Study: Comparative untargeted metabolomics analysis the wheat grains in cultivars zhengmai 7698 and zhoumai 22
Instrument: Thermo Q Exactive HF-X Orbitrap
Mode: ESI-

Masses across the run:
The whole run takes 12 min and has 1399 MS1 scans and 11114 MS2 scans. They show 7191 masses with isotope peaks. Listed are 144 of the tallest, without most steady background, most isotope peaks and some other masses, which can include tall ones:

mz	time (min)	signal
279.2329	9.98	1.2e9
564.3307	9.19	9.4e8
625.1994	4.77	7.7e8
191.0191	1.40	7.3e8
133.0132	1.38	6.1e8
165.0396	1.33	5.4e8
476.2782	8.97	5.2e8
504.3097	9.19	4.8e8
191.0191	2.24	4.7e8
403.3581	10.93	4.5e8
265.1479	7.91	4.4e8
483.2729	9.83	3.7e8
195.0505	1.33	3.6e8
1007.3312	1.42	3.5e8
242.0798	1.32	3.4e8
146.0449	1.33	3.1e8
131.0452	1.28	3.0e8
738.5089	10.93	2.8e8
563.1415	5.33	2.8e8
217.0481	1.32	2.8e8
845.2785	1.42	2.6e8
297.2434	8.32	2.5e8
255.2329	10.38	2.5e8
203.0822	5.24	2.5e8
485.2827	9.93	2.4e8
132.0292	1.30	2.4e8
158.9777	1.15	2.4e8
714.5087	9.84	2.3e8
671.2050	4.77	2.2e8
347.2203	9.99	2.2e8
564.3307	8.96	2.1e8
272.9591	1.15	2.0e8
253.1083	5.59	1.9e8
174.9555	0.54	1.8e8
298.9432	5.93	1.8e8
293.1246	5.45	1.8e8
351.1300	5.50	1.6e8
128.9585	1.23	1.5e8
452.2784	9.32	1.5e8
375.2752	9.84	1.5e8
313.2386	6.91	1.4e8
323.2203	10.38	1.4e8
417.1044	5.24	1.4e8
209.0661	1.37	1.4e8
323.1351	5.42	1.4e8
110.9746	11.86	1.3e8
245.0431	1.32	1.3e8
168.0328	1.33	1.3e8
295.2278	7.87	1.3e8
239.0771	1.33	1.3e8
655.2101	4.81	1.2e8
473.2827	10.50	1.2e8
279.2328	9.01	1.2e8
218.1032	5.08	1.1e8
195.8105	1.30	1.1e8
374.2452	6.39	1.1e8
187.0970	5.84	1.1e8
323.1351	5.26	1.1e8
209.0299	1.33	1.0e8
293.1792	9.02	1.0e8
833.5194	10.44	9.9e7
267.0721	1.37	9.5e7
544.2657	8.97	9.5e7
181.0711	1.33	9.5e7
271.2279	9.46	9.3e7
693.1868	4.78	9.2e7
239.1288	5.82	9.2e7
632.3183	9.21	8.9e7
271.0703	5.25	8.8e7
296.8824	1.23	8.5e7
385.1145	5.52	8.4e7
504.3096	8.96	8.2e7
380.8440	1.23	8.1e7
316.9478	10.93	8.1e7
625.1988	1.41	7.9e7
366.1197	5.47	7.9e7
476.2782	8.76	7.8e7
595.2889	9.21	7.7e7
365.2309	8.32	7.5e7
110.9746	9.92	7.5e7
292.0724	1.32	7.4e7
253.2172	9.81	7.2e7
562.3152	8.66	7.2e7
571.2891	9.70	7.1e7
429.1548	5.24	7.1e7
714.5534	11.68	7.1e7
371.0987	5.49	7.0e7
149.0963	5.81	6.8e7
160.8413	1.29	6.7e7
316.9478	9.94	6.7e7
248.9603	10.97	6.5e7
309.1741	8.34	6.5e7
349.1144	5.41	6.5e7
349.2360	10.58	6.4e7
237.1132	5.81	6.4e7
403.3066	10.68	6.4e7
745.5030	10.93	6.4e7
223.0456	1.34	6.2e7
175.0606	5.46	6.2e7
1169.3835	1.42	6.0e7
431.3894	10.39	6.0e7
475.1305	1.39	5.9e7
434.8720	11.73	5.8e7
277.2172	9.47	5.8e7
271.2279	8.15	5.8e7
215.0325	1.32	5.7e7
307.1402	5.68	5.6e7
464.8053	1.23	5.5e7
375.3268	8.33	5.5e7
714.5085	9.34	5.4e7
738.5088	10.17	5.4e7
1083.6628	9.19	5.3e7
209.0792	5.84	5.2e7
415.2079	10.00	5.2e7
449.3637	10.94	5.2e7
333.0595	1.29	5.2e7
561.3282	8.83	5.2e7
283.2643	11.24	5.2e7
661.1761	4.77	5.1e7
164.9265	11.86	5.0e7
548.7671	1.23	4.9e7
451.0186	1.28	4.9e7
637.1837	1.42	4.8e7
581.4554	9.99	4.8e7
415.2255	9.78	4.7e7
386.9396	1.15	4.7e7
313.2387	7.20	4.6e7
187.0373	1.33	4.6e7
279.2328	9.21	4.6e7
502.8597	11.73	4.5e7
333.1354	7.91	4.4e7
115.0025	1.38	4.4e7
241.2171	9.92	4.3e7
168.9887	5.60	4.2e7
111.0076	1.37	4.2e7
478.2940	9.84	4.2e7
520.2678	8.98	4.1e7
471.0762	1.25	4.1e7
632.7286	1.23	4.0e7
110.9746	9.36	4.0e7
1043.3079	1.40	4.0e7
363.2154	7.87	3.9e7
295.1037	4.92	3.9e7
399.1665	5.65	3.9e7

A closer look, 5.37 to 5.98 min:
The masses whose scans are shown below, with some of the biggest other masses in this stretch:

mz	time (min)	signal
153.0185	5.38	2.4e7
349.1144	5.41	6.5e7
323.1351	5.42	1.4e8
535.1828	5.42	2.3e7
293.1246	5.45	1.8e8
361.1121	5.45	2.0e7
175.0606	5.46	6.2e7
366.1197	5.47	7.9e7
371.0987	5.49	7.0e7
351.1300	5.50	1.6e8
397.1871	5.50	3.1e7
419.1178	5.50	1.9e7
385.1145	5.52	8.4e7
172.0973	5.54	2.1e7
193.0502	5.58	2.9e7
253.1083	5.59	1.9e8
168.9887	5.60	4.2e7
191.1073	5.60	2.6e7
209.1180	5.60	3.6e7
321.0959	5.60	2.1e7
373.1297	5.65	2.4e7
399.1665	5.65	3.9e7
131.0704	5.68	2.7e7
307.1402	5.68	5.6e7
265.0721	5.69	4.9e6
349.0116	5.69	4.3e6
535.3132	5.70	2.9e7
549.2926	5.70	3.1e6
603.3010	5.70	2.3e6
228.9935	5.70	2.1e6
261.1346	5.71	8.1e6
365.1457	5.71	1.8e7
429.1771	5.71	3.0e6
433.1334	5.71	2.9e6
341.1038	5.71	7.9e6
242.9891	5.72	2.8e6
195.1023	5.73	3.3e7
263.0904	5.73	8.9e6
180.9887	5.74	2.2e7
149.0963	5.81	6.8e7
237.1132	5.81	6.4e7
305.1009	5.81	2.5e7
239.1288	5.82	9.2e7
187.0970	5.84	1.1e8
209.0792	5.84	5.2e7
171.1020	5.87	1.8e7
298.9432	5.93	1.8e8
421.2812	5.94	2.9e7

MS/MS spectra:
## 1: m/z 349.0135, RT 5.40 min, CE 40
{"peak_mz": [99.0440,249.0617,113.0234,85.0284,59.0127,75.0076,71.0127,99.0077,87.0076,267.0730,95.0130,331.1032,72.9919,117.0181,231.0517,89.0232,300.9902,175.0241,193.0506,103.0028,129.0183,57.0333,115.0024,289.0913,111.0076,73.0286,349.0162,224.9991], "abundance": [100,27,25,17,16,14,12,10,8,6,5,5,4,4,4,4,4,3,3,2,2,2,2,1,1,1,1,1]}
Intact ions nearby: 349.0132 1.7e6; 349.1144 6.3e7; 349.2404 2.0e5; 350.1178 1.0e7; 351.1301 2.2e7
No annotation. The spectrum may be mixed.

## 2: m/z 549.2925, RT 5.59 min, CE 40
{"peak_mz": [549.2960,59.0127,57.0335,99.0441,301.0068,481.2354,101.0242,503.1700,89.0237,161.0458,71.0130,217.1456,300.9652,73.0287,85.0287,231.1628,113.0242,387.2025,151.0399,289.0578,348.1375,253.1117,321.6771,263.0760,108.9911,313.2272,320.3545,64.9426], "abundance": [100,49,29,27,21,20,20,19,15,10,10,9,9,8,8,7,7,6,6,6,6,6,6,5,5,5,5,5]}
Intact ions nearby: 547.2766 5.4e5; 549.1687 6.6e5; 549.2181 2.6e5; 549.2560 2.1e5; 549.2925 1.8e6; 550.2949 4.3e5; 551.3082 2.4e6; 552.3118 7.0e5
Unassigned.

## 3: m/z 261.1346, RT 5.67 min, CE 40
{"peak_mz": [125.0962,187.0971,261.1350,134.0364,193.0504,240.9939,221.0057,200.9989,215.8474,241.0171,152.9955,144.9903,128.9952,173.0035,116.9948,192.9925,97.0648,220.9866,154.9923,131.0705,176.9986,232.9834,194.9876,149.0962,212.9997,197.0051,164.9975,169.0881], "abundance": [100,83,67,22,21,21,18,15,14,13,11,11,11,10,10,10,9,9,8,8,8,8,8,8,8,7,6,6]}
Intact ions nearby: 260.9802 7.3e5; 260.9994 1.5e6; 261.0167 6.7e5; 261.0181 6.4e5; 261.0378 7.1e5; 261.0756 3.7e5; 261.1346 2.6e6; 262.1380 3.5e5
Candidate ion formulas, none certain: C12H21O6- 0.56. If C12H21O6-: assigned product ions: 187.0971 C9H15O4-, 149.0962 C10H13O-, 131.0705 C6H11O3-, 125.0962 C8H13O-, 97.0648 C6H9O-. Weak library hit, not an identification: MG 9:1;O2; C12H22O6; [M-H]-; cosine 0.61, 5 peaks. The spectrum may be mixed.

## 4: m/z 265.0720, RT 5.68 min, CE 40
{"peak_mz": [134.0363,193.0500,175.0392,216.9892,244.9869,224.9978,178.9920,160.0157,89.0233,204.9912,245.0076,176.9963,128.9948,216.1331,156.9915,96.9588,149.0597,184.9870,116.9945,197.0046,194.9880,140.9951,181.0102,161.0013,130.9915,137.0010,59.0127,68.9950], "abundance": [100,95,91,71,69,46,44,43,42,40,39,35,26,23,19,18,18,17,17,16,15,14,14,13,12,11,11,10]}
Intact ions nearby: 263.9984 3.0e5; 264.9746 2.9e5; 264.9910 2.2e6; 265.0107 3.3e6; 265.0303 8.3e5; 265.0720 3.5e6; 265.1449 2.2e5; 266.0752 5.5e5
C13H13O6-; most likely C13H14O6 as [M-H]-. No structure assigned. The spectrum may be mixed.

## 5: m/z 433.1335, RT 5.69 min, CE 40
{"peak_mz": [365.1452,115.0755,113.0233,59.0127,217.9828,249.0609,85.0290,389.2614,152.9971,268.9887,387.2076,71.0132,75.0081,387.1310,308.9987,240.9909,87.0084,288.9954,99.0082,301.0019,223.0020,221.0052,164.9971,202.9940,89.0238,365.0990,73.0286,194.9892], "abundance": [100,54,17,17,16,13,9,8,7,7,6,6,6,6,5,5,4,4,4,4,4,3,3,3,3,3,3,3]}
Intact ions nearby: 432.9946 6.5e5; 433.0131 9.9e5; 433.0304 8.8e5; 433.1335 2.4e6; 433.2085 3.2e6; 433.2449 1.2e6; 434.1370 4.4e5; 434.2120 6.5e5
Ion formula probably C16H26NaO12-. Another ion of the same compound would help confirm this. The spectrum may be mixed.

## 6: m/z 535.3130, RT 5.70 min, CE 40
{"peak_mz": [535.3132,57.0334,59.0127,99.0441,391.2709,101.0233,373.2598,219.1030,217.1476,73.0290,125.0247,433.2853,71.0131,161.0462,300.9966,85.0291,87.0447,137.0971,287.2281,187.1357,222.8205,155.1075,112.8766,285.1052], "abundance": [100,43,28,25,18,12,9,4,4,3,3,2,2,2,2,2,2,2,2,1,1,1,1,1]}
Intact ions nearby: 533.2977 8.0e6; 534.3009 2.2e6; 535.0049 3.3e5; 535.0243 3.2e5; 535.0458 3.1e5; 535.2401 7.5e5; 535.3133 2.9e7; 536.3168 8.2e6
Not annotated.

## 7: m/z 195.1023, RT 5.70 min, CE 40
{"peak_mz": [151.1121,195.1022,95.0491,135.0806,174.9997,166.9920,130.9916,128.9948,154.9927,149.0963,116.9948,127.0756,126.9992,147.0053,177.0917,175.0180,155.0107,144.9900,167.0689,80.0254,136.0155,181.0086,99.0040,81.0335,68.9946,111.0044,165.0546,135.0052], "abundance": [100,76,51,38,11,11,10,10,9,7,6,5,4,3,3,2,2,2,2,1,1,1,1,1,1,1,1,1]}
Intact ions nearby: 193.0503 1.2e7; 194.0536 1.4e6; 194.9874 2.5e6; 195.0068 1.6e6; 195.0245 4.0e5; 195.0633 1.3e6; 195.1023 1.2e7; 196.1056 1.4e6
Ion formula probably C11H15O3-.
Peak assignments:
95.0491 C6H7O-
127.0756 C7H11O2-
135.0806 C9H11O-
149.0963 C10H13O-
151.1121 C10H15O-
195.1022 precursor

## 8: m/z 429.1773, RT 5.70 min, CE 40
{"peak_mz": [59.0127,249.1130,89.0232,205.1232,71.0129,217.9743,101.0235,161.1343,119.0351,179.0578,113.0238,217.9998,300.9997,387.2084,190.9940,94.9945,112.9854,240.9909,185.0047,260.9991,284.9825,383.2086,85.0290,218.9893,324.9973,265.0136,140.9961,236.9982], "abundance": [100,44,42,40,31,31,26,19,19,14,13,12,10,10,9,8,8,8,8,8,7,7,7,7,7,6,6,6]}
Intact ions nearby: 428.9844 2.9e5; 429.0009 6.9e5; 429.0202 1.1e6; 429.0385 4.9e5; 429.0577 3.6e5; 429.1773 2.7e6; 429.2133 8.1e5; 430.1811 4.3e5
Ion formula probably C20H29O10-. This scan alone may not settle the call. The spectrum may be mixed.
Peak assignments:
59.0127 C2H3O2-
71.0129 C3H3O2-
85.0290 C4H5O2-
89.0232 C3H5O3-
101.0235 C4H5O3-
113.0238 C5H5O3-

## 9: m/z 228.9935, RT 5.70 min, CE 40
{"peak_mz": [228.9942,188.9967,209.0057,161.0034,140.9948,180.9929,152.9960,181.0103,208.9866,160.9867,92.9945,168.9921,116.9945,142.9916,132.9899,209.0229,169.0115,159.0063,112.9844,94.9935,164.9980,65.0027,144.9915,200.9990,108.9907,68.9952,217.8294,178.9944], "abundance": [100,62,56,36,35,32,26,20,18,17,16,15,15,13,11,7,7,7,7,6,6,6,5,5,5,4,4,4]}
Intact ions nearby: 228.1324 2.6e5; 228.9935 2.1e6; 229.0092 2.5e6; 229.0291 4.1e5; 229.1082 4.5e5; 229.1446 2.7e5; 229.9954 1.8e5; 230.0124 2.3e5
No annotation. The spectrum may be mixed.

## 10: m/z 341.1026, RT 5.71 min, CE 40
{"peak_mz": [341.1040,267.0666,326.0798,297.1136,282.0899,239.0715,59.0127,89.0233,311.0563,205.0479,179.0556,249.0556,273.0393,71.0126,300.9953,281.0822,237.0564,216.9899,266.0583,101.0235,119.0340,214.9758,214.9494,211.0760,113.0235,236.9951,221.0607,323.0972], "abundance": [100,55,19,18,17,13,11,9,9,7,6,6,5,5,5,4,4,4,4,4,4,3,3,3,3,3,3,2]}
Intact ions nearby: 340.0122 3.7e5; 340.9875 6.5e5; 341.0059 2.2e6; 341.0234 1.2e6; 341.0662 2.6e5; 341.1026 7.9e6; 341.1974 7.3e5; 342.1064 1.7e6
No confident match or formula.

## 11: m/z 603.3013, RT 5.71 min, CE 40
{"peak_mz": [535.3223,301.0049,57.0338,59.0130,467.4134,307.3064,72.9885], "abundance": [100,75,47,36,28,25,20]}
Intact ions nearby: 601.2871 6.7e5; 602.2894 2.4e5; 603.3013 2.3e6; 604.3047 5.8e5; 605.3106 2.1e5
Unknown.

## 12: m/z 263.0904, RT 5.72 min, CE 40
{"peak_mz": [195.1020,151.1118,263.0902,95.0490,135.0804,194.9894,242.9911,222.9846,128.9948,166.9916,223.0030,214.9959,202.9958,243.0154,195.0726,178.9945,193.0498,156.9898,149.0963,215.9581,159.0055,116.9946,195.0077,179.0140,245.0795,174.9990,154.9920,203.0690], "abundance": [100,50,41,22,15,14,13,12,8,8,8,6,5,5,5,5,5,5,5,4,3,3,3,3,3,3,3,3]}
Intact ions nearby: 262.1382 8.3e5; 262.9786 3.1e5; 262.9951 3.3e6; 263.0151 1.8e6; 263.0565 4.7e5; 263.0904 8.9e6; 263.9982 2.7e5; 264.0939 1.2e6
Ion formula probably C14H15O5-.
Peak assignments:
95.0490 C6H7O-
135.0804 C9H11O-
149.0963 C10H13O-
193.0498 C10H9O4-
263.0902 precursor

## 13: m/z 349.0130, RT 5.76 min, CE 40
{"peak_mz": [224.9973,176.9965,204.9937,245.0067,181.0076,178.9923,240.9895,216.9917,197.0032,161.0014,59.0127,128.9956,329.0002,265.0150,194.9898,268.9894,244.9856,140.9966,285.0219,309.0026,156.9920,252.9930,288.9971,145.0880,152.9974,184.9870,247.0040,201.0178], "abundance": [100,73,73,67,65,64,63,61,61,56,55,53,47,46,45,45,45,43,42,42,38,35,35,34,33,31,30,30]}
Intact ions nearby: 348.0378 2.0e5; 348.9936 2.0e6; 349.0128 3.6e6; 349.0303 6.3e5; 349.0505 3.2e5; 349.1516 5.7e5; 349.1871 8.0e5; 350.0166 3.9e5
No confident match or formula. The spectrum may be mixed.

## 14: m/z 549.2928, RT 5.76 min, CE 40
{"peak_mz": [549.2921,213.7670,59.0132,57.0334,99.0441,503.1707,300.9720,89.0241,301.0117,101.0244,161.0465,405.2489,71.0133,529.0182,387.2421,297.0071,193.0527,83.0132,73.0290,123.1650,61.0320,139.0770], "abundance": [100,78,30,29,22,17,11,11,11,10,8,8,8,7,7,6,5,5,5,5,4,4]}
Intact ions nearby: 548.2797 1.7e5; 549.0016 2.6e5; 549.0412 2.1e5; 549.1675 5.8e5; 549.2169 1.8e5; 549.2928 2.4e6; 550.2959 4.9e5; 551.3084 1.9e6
No annotation.

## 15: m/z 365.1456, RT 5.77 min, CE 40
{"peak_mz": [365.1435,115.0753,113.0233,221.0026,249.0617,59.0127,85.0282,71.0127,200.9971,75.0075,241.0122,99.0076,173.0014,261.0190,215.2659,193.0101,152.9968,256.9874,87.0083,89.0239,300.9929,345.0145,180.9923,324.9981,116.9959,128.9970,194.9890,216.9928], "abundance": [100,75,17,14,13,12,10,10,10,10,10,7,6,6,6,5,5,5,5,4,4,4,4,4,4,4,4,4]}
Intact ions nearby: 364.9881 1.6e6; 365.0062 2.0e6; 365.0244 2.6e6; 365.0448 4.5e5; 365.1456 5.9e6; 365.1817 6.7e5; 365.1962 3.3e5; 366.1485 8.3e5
Composition C15H25O10-; not identified further.
Peak assignments:
59.0127 C2H3O2-
71.0127 C3H3O2-
75.0075 C2H3O3-
85.0282 C4H5O2-
87.0083 C3H3O3-
89.0239 C3H5O3-
99.0076 C4H3O3-
113.0233 C5H5O3-
115.0753 C6H11O2-
365.1435 precursor

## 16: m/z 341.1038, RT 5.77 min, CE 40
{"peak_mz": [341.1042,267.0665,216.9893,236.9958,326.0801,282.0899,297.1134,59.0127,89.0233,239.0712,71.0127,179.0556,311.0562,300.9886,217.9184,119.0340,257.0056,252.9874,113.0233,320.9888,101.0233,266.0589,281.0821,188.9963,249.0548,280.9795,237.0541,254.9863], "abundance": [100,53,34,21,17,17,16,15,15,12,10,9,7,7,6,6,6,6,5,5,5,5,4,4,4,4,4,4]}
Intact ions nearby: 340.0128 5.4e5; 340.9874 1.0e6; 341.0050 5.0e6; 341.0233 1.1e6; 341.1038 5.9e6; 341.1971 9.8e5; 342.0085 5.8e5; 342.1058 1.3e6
Unassigned. The spectrum may be mixed.

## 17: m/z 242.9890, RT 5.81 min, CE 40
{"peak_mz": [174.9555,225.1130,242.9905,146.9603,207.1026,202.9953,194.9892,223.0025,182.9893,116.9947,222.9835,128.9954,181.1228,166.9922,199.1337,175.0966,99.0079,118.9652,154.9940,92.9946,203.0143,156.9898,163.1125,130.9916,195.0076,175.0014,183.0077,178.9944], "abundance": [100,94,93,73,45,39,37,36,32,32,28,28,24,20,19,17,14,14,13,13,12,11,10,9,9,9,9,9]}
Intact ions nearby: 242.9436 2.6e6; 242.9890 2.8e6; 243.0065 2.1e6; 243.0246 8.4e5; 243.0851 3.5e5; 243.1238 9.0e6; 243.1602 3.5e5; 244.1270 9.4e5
Unassigned. The spectrum may be mixed.

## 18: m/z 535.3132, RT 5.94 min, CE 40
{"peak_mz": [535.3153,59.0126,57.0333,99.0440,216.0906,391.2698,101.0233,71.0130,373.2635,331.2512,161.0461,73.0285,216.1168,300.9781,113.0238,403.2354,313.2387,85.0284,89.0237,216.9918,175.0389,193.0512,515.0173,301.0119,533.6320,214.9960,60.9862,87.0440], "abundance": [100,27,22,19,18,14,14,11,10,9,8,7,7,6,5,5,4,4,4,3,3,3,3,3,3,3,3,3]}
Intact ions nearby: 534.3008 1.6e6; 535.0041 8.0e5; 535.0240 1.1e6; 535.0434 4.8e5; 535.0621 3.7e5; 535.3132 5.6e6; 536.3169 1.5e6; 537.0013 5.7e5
No confident match or formula.

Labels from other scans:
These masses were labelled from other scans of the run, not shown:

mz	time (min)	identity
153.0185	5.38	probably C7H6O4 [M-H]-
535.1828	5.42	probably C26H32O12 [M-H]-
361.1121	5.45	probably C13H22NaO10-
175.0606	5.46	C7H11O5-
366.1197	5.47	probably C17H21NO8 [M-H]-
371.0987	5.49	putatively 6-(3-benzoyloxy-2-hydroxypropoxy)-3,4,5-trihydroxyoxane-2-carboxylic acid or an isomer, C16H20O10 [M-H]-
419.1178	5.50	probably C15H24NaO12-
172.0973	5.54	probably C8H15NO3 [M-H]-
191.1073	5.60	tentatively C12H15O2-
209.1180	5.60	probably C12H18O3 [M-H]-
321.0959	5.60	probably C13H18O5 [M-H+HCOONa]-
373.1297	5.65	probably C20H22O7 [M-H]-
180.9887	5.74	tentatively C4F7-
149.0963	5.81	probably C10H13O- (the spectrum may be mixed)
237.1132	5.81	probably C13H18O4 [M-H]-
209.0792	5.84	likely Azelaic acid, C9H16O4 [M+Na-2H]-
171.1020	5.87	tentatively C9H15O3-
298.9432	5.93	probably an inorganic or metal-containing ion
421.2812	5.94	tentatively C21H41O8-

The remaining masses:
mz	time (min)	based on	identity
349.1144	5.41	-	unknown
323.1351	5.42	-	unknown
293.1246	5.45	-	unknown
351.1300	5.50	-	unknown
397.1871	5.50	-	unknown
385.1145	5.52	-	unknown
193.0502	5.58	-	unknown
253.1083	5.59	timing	probably [M-H]- of the molecule that gives 321.0959 (C13H18O5)
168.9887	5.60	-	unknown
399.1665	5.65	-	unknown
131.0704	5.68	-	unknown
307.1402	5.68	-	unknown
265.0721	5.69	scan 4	probably C13H14O6 [M-H]- (the spectrum may be mixed)
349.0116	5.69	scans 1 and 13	unknown
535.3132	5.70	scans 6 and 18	unknown
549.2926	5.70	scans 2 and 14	unknown
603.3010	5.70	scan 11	unknown
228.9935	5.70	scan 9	unknown
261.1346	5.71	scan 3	unknown
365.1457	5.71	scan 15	C15H25O10-
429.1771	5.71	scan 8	tentatively C20H29O10- (the spectrum may be mixed)
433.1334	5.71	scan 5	tentatively C16H26NaO12- (the spectrum may be mixed)
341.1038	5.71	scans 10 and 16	unknown
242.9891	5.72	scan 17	unknown
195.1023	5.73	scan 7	tentatively C11H15O3-
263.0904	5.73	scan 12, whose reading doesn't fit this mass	unknown
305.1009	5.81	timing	probably [M-H+HCOONa]- of the molecule that gives 237.1132 (C13H18O4)
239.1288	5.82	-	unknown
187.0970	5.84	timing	probably [M-H]- of the molecule that gives 209.0792 (likely Azelaic acid)

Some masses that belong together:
- At 5.60 min, 2 masses probably come from one molecule, C13H18O5: 321.0959 [M-H+HCOONa]- and 253.1083 [M-H]-.
- At 5.81 min, 2 masses probably come from one molecule, C13H18O4: 237.1132 [M-H]- and 305.1009 [M-H+HCOONa]-.
- At 5.84 min, 2 masses probably come from one molecule, likely Azelaic acid (C9H16O4): 209.0792 [M+Na-2H]- and 187.0970 [M-H]-.